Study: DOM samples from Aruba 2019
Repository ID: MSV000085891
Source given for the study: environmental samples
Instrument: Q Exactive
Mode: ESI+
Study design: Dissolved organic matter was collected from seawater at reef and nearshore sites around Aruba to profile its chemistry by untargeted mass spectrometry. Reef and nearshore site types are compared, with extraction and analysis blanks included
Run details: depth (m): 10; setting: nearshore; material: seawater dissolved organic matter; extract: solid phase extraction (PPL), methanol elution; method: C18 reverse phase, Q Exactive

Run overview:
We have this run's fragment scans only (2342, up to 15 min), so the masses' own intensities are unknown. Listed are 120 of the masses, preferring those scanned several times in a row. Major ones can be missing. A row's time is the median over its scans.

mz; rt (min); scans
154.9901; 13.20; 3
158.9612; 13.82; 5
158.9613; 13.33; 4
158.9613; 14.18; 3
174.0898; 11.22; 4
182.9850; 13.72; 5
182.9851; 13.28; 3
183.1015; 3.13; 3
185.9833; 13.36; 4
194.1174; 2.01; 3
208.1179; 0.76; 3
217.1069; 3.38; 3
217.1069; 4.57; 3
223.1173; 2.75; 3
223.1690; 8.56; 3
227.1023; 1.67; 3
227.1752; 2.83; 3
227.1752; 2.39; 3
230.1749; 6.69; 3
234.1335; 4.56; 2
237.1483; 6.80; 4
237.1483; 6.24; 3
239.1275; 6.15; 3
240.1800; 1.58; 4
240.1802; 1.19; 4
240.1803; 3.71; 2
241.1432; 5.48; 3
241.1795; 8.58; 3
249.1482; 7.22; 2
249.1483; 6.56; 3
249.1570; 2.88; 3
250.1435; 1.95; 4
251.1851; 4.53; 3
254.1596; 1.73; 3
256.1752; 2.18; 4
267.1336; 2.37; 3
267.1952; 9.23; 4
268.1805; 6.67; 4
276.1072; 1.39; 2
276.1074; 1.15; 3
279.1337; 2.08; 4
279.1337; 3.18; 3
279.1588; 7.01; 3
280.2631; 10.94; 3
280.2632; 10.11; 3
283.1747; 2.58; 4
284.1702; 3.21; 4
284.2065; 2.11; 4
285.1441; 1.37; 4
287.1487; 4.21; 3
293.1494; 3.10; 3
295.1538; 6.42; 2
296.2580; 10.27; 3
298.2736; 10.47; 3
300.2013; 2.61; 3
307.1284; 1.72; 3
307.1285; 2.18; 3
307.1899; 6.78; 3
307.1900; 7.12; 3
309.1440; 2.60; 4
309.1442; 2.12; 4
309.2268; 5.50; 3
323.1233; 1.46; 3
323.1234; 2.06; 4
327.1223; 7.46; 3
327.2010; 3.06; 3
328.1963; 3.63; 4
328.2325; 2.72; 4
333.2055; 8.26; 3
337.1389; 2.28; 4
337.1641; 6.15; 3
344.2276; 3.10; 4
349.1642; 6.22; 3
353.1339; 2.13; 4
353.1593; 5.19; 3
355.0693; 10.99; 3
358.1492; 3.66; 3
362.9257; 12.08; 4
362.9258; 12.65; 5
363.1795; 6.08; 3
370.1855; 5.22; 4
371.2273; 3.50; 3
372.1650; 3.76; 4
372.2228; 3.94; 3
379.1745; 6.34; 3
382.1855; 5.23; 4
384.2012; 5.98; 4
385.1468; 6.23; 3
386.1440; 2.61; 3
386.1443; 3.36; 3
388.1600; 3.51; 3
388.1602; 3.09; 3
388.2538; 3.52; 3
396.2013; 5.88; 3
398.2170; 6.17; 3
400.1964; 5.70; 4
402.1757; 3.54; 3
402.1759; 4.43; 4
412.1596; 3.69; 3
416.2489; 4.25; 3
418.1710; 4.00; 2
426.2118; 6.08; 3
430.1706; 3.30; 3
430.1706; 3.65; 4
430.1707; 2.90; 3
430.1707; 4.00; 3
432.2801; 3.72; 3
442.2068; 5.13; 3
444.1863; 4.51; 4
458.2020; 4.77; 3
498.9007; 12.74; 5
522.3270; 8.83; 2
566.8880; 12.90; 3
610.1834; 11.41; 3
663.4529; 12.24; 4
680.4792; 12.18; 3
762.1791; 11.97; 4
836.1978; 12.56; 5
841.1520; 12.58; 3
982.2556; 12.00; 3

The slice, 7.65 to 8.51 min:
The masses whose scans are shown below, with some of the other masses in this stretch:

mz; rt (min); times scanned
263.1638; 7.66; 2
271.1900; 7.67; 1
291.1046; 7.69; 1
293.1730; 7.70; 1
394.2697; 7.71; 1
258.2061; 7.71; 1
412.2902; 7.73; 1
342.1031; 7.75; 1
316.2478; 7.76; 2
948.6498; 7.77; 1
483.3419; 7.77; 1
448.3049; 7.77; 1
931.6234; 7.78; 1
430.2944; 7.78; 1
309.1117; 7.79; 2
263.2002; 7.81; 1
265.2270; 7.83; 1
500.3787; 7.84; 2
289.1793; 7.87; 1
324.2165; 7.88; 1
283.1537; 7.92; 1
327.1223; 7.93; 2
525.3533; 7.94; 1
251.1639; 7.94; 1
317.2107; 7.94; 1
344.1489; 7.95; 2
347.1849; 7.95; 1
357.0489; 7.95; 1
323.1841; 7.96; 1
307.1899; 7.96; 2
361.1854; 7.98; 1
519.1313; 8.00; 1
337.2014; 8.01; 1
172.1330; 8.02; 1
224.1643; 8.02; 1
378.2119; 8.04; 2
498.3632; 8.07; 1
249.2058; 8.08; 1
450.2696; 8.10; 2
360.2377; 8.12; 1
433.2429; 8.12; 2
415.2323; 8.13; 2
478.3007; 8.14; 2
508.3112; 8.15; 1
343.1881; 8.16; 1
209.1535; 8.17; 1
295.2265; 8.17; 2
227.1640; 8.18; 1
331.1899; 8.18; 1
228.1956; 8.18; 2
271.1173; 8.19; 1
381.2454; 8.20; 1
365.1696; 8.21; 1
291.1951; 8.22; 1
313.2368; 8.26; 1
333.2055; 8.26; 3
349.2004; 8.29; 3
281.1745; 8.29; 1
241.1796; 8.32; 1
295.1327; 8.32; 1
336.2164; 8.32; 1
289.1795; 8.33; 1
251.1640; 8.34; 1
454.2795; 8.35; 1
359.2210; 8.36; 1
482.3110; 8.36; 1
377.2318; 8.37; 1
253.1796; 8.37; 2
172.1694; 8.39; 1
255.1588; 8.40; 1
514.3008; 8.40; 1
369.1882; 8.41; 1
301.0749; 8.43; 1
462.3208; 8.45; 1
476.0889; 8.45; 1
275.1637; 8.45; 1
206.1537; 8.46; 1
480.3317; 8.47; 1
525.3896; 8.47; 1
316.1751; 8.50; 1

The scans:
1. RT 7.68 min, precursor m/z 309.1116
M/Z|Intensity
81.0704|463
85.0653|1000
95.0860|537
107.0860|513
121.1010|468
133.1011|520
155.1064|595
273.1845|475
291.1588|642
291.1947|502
Tentative composition C19H17O4+. Confidence 0.87.
Peak formulas, by exact mass:
81.0704 C6H9+
85.0653 C5H9O+
95.0860 C7H11+
107.0860 C8H11+

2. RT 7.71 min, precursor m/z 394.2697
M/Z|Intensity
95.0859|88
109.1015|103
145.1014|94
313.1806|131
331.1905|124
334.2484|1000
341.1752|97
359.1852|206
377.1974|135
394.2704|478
Neutral losses: C2H4O2 to 334.2484. Low-mass fragments fit 145.1014 C11H13+, 109.1015 C8H13+, 95.0859 C7H11+. Candidate ion formulas, none certain: C21H36N3O4+, score 0.37.

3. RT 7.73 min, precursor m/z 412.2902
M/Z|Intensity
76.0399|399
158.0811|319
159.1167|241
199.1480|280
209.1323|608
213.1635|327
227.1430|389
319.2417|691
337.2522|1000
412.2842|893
Low-mass fragments fit 159.1167 C12H15+, 158.0811 C7H12NO3+, 76.0399 C2H6NO2+.

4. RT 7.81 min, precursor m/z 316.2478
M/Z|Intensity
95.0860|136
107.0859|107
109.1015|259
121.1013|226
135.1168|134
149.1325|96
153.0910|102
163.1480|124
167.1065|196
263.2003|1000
Ion C17H34NO4+, likely [M+NH4]+ of C17H30O4; structure open. Confidence 0.98.
Peak formulas, by exact mass:
95.0860 C7H11+
107.0859 C8H11+
109.1015 C8H13+
121.1013 C9H13+
135.1168 C10H15+
149.1325 C11H17+
153.0910 C9H13O2+
163.1480 C12H19+
167.1065 C10H15O2+
263.2003 C17H27O2+ loss of 2 H2O + NH3

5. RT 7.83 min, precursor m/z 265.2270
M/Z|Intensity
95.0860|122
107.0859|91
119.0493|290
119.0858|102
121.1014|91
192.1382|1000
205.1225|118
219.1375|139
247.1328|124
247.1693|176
Tentative composition C16H29N2O+. The call may need more than this one scan. Confidence 0.65.
Peak formulas, by exact mass:
95.0860 C7H11+
107.0859 C8H11+
119.0493 C8H7O+
119.0858 C9H11+
121.1014 C9H13+
192.1382 C12H18NO+ loss of C4H11N

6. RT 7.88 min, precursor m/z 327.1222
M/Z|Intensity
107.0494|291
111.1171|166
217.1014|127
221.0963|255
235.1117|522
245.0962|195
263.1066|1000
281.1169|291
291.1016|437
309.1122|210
Ion formula C19H19O5+; adduct and structure open. Confidence 1.00.
Peak formulas, by exact mass:
107.0494 C7H7O+
217.1014 C17H13+
221.0963 C16H13O+
235.1117 C17H15O+ loss of C2H4O4
245.0962 C18H13O+
263.1066 C18H15O2+ loss of CH2O2 + H2O
281.1169 C18H17O3+ loss of CH2O2
291.1016 C19H15O3+ loss of 2 H2O
309.1122 C19H17O4+ loss of H2O

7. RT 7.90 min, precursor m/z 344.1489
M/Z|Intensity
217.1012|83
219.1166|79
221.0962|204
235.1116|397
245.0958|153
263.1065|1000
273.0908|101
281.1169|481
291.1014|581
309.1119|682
Ion formula C19H22NO5+; adduct and structure open. Confidence 1.00.
Peak formulas, by exact mass:
217.1012 C17H13+
219.1166 C17H15+
221.0962 C16H13O+
235.1116 C17H15O+
245.0958 C18H13O+
263.1065 C18H15O2+
273.0908 C19H13O2+
281.1169 C18H17O3+ loss of CH5NO2
291.1014 C19H15O3+ loss of 2 H2O + NH3
309.1119 C19H17O4+ loss of H2O + NH3

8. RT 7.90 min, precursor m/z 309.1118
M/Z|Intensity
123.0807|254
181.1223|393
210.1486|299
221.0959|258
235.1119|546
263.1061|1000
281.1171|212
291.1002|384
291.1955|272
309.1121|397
Ion formula C19H17O4+; adduct and structure open. Confidence 0.99.
Peak formulas, by exact mass:
123.0807 C8H11O+
221.0959 C16H13O+ loss of C3H4O3
235.1119 C17H15O+ loss of C2H2O3
263.1061 C18H15O2+ loss of CH2O2
281.1171 C18H17O3+ loss of CO
309.1121 precursor

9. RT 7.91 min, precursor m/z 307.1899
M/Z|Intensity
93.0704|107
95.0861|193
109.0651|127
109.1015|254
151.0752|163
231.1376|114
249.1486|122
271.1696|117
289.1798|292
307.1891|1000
Ion formula C18H27O4+; adduct and structure open. Confidence 1.00.
Peak formulas, by exact mass:
93.0704 C7H9+
95.0861 C7H11+
109.0651 C7H9O+
109.1015 C8H13+
151.0752 C9H11O2+
231.1376 C15H19O2+ loss of C3H8O2
249.1486 C15H21O3+ loss of C3H6O
271.1696 C18H23O2+ loss of 2 H2O
289.1798 C18H25O3+ loss of H2O
307.1891 precursor

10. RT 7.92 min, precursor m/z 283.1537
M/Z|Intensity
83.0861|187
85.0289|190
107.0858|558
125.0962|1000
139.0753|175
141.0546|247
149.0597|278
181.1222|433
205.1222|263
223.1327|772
Ion C15H23O5+, likely [M+H]+ of C15H22O5; structure open. Confidence 0.89.
Peak formulas, by exact mass:
83.0861 C6H11+
85.0289 C4H5O2+
107.0858 C8H11+
125.0962 C8H13O+
139.0753 C8H11O2+
141.0546 C7H9O3+
149.0597 C9H9O2+
181.1222 C11H17O2+
205.1222 C13H17O2+ loss of C2H6O3
223.1327 C13H19O3+ loss of C2H4O2

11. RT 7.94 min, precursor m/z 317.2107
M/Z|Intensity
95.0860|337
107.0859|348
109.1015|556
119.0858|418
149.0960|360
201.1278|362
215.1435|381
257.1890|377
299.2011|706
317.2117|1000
Ion formula C20H29O3+; adduct and structure open. Confidence 1.00.
Chance of each structure for C20H28O3 [M+H]+:
hydroxyretinoate, CC(C=CC1=C(C)C(O)CCC1(C)C)=CC=CC(C)=CC(=O)O (0.12)
none of these (0.88)
Peak formulas, by exact mass:
95.0860 C7H11+
107.0859 C8H11+
109.1015 C8H13+
119.0858 C9H11+
149.0960 C10H13O+
201.1278 C14H17O+
215.1435 C15H19O+
299.2011 C20H27O2+ loss of H2O
317.2117 precursor

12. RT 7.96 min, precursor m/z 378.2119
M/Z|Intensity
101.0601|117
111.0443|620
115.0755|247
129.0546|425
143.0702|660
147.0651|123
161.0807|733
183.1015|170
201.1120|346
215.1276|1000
Ion C17H32NO8+, likely [M+NH4]+ of C17H28O8; structure open. Confidence 1.00.
Chance of each structure for C17H28O8 [M+NH4]+:
COC(=O)CCCCC(=O)OCCCCOC(=O)CCCCC(=O)O (in silico) (0.07)
O=C(O)CCCCCC(=O)OCCCCOC(=O)CCCCC(=O)O (in silico) (0.04)
none of these (0.89)
Peak formulas, by exact mass:
101.0601 C5H9O2+
111.0443 C6H7O2+
115.0755 C6H11O2+
129.0546 C6H9O3+
143.0702 C7H11O3+
147.0651 C6H11O4+
161.0807 C7H13O4+
183.1015 C10H15O3+
201.1120 C10H17O4+
215.1276 C11H19O4+

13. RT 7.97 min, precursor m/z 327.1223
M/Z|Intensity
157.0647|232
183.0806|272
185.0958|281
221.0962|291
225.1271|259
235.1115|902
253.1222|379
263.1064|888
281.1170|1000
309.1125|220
Ion formula C19H19O5+; adduct and structure open. Confidence 1.00.
Peak formulas, by exact mass:
157.0647 C11H9O+
183.0806 C13H11O+
185.0958 C13H13O+
221.0962 C16H13O+
225.1271 C16H17O+
235.1115 C17H15O+ loss of C2H4O4
253.1222 C17H17O2+ loss of C2H2O3
263.1064 C18H15O2+ loss of CH2O2 + H2O
281.1170 C18H17O3+ loss of CH2O2
309.1125 C19H17O4+ loss of H2O

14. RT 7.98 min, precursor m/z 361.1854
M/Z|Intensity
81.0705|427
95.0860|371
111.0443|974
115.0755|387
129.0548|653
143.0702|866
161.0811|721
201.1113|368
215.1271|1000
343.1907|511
Comes out with scan 12, and the two masses fit one molecule, C17H28O8, as [M+NH4]+ there and [M+H]+ here. That would make the ion C17H29O8+.
Peak formulas, by exact mass:
81.0705 C6H9+
95.0860 C7H11+
111.0443 C6H7O2+
115.0755 C6H11O2+
129.0548 C6H9O3+
143.0702 C7H11O3+
161.0811 C7H13O4+
215.1271 C11H19O4+

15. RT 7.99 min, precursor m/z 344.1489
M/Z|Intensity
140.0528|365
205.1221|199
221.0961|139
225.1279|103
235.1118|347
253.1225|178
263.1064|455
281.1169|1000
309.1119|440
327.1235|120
Ion formula C19H22NO5+; adduct and structure open. Confidence 1.00.
Peak formulas, by exact mass:
205.1221 C13H17O2+
221.0961 C16H13O+
225.1279 C16H17O+
235.1118 C17H15O+
253.1225 C17H17O2+ loss of C2H5NO3
263.1064 C18H15O2+
281.1169 C18H17O3+ loss of CH5NO2
309.1119 C19H17O4+ loss of H2O + NH3
327.1235 C19H19O5+ loss of NH3

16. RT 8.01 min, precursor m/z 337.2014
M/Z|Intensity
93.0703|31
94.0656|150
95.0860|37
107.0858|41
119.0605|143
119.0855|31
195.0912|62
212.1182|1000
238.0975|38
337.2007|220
Tentative composition C19H29O5+. This scan alone may not settle the call. Much of the strong signal is not assigned to this ion.

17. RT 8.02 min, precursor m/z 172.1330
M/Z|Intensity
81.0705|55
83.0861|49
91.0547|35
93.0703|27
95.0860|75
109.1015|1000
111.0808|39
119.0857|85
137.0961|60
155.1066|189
Ion C9H18NO2+, likely [M+NH4]+ of C9H14O2; structure open. Confidence 0.83.
Peak formulas, by exact mass:
81.0705 C6H9+ loss of C3H9NO2
83.0861 C6H11+ loss of C3H7NO2
95.0860 C7H11+ loss of C2H7NO2
109.1015 C8H13+ loss of CH5NO2
119.0857 C9H11+ loss of 2 H2O + NH3
137.0961 C9H13O+ loss of H2O + NH3
155.1066 C9H15O2+ loss of NH3

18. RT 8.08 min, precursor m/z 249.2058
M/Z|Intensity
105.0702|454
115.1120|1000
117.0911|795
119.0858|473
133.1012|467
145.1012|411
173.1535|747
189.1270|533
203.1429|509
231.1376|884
Ion C13H29O4+, likely [M+H]+ of C13H28O4; structure open. Confidence 0.88.
Peak formulas, by exact mass:
105.0702 C8H9+
115.1120 C7H15O+
117.0911 C6H13O2+
119.0858 C9H11+
133.1012 C10H13+
173.1535 C10H21O2+ loss of C3H8O2

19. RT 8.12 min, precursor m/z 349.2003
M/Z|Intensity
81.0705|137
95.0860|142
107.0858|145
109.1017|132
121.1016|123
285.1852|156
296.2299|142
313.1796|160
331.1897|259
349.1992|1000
Ion formula C20H29O5+; adduct and structure open. Confidence 1.00.
Peak formulas, by exact mass:
81.0705 C6H9+
95.0860 C7H11+
107.0858 C8H11+
109.1017 C8H13+
121.1016 C9H13+
285.1852 C19H25O2+ loss of CH2O2 + H2O
313.1796 C20H25O3+ loss of 2 H2O
331.1897 C20H27O4+ loss of H2O
349.1992 precursor

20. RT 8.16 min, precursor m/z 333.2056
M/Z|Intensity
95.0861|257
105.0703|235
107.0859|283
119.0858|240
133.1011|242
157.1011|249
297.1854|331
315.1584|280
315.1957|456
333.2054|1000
Ion formula C20H29O4+; adduct and structure open. Confidence 1.00.
Peak formulas, by exact mass:
95.0861 C7H11+
105.0703 C8H9+
107.0859 C8H11+
119.0858 C9H11+
133.1011 C10H13+
157.1011 C12H13+
297.1854 C20H25O2+ loss of 2 H2O
315.1957 C20H27O3+ loss of H2O
333.2054 precursor

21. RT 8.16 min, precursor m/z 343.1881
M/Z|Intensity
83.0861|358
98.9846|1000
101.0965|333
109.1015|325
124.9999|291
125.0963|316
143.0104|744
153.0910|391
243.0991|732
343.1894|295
Tentatively bis(2-butoxyethyl) 2-hydroxyethyl phosphate, CCCCOCCOP(=O)(OCCO)OCCOCCCC (C14H31O7P, [M+H]+). Confidence 0.59. Likely class: Organic phosphoric acids and derivatives.
Chance of each structure for C14H31O7P [M+H]+:
bis(2-butoxyethyl) 2-hydroxyethyl phosphate, CCCCOCCOP(=O)(OCCO)OCCOCCCC (0.59)
CCCCOCCOCCOP(=O)(O)OCCOCCCC (in silico) (0.05)
none of these (0.36)
Peak formulas, by exact mass:
83.0861 C6H11+
98.9846 H4O4P+
101.0965 C6H13O+
109.1015 C8H13+
124.9999 C2H6O4P+
125.0963 C8H13O+
143.0104 C2H8O5P+
153.0910 C9H13O2+
243.0991 C8H20O6P+
343.1894 precursor

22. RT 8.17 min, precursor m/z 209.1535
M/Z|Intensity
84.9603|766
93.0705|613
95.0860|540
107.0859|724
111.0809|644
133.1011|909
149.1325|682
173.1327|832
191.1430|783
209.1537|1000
Ion formula C13H21O2+; adduct and structure open. Confidence 1.00.
Peak formulas, by exact mass:
93.0705 C7H9+
95.0860 C7H11+
107.0859 C8H11+
111.0809 C7H11O+ loss of C6H10O
133.1011 C10H13+ loss of C3H8O2
149.1325 C11H17+ loss of C2H4O2
173.1327 C13H17+ loss of 2 H2O
191.1430 C13H19O+ loss of H2O
209.1537 precursor

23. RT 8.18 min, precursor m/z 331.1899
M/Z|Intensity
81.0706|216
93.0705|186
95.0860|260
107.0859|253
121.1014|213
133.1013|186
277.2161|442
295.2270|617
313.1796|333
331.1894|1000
Ion formula C20H27O4+; adduct and structure open. Confidence 1.00.
Peak formulas, by exact mass:
81.0706 C6H9+
93.0705 C7H9+
95.0860 C7H11+
107.0859 C8H11+
121.1014 C9H13+
133.1013 C10H13+
313.1796 C20H25O3+ loss of H2O
331.1894 precursor

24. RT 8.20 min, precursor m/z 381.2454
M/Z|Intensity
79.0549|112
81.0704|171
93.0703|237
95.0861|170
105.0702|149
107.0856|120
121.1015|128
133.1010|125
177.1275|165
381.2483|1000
Low-mass fragments fit 133.1010 C10H13+, 121.1015 C9H13+, 107.0856 C8H11+, 105.0702 C8H9+, 95.0861 C7H11+, 93.0703 C7H9+, 81.0704 C6H9+. Candidate ion formulas, none certain: C22H37O3S+, score 0.31.

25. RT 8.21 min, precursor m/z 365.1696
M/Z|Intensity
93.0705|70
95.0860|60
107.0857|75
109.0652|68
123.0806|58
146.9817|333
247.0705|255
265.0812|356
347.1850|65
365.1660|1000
Comes out with scan 21, and the two masses fit one molecule, C14H31O7P, as [M+H]+ there and [M+Na]+ here. Going by this scan only: Low-mass fragments fit 123.0806 C8H11O+, 109.0652 C7H9O+, 107.0857 C8H11+, 95.0860 C7H11+, 93.0705 C7H9+. Candidate ion formulas, none certain: C14H31NaO7P+, score 0.18.

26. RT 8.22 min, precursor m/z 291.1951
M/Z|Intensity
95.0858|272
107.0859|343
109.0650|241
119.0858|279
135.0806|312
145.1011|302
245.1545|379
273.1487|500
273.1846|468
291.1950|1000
Ion formula C18H27O3+; adduct and structure open. Confidence 1.00.
Peak formulas, by exact mass:
95.0858 C7H11+
107.0859 C8H11+
109.0650 C7H9O+
119.0858 C9H11+
135.0806 C9H11O+
145.1011 C11H13+
245.1545 C16H21O2+ loss of C2H6O
273.1846 C18H25O2+ loss of H2O
291.1950 precursor

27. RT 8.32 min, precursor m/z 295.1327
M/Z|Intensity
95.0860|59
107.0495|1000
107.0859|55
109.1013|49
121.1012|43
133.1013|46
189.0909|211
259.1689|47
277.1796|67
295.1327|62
Ion C19H19O3+, likely [M+H]+ of C19H18O3; structure open. Confidence 0.85.
Chance of each structure for C19H18O3 [M+H]+:
1,7-bis(4-hydroxyphenyl)hepta-4E-6E-dien-3-one, O=C(C=CC=Cc1ccc(O)cc1)CCc1ccc(O)cc1 (0.20)
none of these (0.80)
Peak formulas, by exact mass:
95.0860 C7H11+
107.0495 C7H7O+
107.0859 C8H11+
109.1013 C8H13+
121.1012 C9H13+
133.1013 C10H13+
189.0909 C12H13O2+
295.1327 precursor

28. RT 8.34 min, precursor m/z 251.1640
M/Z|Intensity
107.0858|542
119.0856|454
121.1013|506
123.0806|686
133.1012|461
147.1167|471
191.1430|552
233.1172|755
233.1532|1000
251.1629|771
Ion C15H23O3+, likely [M+H]+ of C15H22O3; structure open. Confidence 0.88.
Peak formulas, by exact mass:
107.0858 C8H11+
119.0856 C9H11+
121.1013 C9H13+
123.0806 C8H11O+
133.1012 C10H13+
147.1167 C11H15+
191.1430 C13H19O+ loss of C2H4O2
233.1532 C15H21O2+ loss of H2O
251.1629 precursor

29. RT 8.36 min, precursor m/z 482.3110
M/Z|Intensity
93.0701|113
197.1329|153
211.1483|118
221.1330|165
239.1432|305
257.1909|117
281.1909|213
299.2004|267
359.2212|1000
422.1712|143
Ion C26H44NO7+, likely [M+NH4]+ of C26H40O7; structure open. Much of the strong signal is not assigned to this ion.

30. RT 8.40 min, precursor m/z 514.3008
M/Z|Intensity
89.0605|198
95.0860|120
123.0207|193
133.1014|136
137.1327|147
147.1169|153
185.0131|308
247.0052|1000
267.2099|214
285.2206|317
Tentative composition C26H44NO9+. This scan alone may not settle the call.

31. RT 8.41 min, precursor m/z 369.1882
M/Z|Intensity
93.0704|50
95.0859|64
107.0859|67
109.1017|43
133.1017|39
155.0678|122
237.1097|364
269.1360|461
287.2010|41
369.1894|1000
Low-mass fragments fit 133.1017 C10H13+, 109.1017 C8H13+, 107.0859 C8H11+, 95.0859 C7H11+, 93.0704 C7H9+. Candidate ion formulas, none certain: C17H30NaO7+, score 0.18.

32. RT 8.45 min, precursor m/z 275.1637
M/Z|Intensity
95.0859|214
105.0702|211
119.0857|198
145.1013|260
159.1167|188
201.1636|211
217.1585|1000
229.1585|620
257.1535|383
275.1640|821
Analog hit: Dihydroartemisinin | CC1CCC2C(C)C(O)OC3OC4(C)CCC1C32OO4 | [M+H-2H2O]+ | delta +26.0157 | +C2H2. (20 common, 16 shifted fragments) Ion formula C17H23O3+. Treat the relationship as a lead only.
Peak formulas, by exact mass:
95.0859 C7H11+
105.0702 C8H9+
119.0857 C9H11+
145.1013 C11H13+
159.1167 C12H15+
201.1636 C15H21+ loss of C2H2O3
229.1585 C16H21O+ loss of CH2O2
257.1535 C17H21O2+ loss of H2O
275.1640 precursor

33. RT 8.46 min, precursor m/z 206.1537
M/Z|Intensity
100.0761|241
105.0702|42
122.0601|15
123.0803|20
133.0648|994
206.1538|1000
Ion C13H20NO+, likely [M+H]+ of C13H19NO; structure open. Confidence 0.99. Likely class: Benzene and substituted derivatives.
Peak formulas, by exact mass:
100.0761 C5H10NO+
105.0702 C8H9+
133.0648 C9H9O+ loss of C4H11N
206.1538 precursor

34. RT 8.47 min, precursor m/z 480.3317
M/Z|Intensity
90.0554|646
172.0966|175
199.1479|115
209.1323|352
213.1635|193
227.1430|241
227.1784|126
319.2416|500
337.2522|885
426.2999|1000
Level 2: Ala-CA | C27H45NO6 | [M+H]+ | CC(NC(=O)CCC(C)C1CCC2C3C(O)CC4CC(O)CCC4(C)C3CC(O)C12C)C(=O)O.
Peak formulas, by exact mass:
90.0554 C3H8NO2+
172.0966 C8H14NO3+ from *C(C)CCC(=O)NC(C)C(=O)O
199.1479 C15H19+
209.1323 C16H17+
213.1635 C16H21+
227.1430 C16H19O+
319.2416 C24H31+
337.2522 C24H33O+
426.2999 C27H40NO3+ loss of 3 H2O

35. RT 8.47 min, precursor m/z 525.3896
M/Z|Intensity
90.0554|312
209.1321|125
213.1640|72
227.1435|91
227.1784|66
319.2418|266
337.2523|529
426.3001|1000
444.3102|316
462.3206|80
Ion C29H53N2O6+, likely [M+NH4]+ of C29H49NO6; structure open. Confidence 0.96.
Peak formulas, by exact mass:
90.0554 C3H8NO2+
209.1321 C16H17+
213.1640 C16H21+
227.1435 C16H19O+
426.3001 C27H40NO3+
444.3102 C27H42NO4+
462.3206 C27H44NO5+

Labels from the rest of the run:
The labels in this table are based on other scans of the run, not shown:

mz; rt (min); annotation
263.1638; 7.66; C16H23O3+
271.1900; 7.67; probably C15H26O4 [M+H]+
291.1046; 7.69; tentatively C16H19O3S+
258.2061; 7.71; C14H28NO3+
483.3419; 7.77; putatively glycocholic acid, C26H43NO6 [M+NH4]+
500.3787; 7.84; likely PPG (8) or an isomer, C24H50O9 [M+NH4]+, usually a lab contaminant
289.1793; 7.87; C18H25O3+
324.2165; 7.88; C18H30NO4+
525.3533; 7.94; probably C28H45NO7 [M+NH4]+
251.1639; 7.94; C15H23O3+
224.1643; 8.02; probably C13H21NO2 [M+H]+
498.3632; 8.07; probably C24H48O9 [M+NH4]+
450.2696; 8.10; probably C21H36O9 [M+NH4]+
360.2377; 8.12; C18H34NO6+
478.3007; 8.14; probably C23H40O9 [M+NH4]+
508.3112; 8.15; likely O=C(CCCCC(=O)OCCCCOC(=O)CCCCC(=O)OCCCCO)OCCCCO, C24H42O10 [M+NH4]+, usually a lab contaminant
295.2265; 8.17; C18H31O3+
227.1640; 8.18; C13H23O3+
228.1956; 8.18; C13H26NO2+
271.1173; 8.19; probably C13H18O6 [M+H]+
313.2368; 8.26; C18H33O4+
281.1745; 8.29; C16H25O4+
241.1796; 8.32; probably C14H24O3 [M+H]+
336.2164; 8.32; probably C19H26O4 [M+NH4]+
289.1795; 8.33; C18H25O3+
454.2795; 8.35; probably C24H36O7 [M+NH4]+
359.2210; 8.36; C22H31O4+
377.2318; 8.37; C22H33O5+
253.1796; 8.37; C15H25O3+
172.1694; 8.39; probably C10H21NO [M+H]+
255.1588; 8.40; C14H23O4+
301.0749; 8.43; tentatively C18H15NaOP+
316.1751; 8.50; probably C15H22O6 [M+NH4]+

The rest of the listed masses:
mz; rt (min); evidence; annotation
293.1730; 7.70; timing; probably [M+Na]+ of the molecule that gives 271.1900 (C15H26O4)
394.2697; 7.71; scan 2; unknown
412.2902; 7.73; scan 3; unknown
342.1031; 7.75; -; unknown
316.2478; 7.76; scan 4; probably C17H30O4 [M+NH4]+
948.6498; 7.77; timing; probably [2M+NH4]+ of the molecule that gives 483.3419 (putatively glycocholic acid)
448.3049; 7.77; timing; probably [M+H-H2O]+ of the molecule that gives 483.3419 (putatively glycocholic acid)
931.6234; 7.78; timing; probably [2M+H]+ of the molecule that gives 483.3419 (putatively glycocholic acid)
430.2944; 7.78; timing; probably [M+H-2H2O]+ of the molecule that gives 483.3419 (putatively glycocholic acid)
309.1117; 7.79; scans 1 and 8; tentatively C19H17O4+
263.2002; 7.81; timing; probably [M+H-2H2O]+ of the molecule that gives 316.2478 (C17H30O4)
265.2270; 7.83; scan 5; tentatively C16H29N2O+
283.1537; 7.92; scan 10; probably C15H22O5 [M+H]+
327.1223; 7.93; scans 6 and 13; C19H19O5+
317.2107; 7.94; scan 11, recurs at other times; C20H29O3+ (perhaps background, or a peak's tail)
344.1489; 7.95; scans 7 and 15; C19H22NO5+
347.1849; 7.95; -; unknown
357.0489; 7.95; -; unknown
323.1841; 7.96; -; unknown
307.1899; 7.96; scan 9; C18H27O4+
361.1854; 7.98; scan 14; probably C17H28O8 [M+H]+
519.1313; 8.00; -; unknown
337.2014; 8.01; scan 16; tentatively C19H29O5+ (the spectrum may be mixed)
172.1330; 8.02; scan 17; probably C9H14O2 [M+NH4]+
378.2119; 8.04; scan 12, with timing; probably [M+NH4]+ of the molecule that gives 361.1854 (C17H28O8)
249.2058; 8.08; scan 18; probably C13H28O4 [M+H]+
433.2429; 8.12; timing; probably [M+H]+ of the molecule that gives 450.2696 (C21H36O9)
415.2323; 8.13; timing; probably [M+H-H2O]+ of the molecule that gives 450.2696 (C21H36O9)
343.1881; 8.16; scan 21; tentatively bis(2-butoxyethyl) 2-hydroxyethyl phosphate, C14H31O7P [M+H]+, usually a lab contaminant
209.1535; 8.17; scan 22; C13H21O2+
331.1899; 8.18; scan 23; C20H27O4+
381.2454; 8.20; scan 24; unknown
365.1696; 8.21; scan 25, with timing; probably [M+Na]+ of the molecule that gives 343.1881 (tentatively bis(2-butoxyethyl) 2-hydroxyethyl phosphate), usually a lab contaminant
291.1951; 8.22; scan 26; C18H27O3+
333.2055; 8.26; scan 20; C20H29O4+
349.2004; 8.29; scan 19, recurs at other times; C20H29O5+ (perhaps background, or a peak's tail)
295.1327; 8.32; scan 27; probably C19H18O3 [M+H]+
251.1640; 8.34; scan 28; probably C15H22O3 [M+H]+
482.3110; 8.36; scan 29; probably C26H40O7 [M+NH4]+ (the spectrum may be mixed)
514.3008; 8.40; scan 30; tentatively C26H44NO9+
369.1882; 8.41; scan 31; unknown
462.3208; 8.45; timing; probably [M+H-H2O]+ of the molecule that gives 480.3317 (putatively Ala-CA)
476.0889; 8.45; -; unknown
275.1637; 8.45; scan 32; C17H23O3+
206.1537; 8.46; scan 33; probably C13H19NO [M+H]+
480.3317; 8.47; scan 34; putatively Ala-CA, C27H45NO6 [M+H]+
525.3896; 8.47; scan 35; probably C29H49NO6 [M+NH4]+

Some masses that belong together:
- At 7.67 min, 2 masses probably come from one molecule, C15H26O4: 271.1900 [M+H]+ and 293.1730 [M+Na]+.
- At 7.76 min, 2 masses probably come from one molecule, C17H30O4: 316.2478 [M+NH4]+ and 263.2002 [M+H-2H2O]+.
- At 7.77 min, 5 masses probably come from one molecule, putatively glycocholic acid (C26H43NO6): 483.3419 [M+NH4]+, 448.3049 [M+H-H2O]+, 430.2944 [M+H-2H2O]+, 931.6234 [2M+H]+ and 948.6498 [2M+NH4]+.
- At 7.98 min, 2 masses probably come from one molecule, C17H28O8: 361.1854 [M+H]+ and 378.2119 [M+NH4]+.
- At 8.10 min, 3 masses probably come from one molecule, C21H36O9: 450.2696 [M+NH4]+, 433.2429 [M+H]+ and 415.2323 [M+H-H2O]+.
- At 8.16 min, 2 masses probably come from one molecule, tentatively bis(2-butoxyethyl) 2-hydroxyethyl phosphate (C14H31O7P), usually a lab contaminant: 343.1881 [M+H]+ and 365.1696 [M+Na]+.
- At 8.47 min, 2 masses probably come from one molecule, putatively Ala-CA (C27H45NO6): 480.3317 [M+H]+ and 462.3208 [M+H-H2O]+.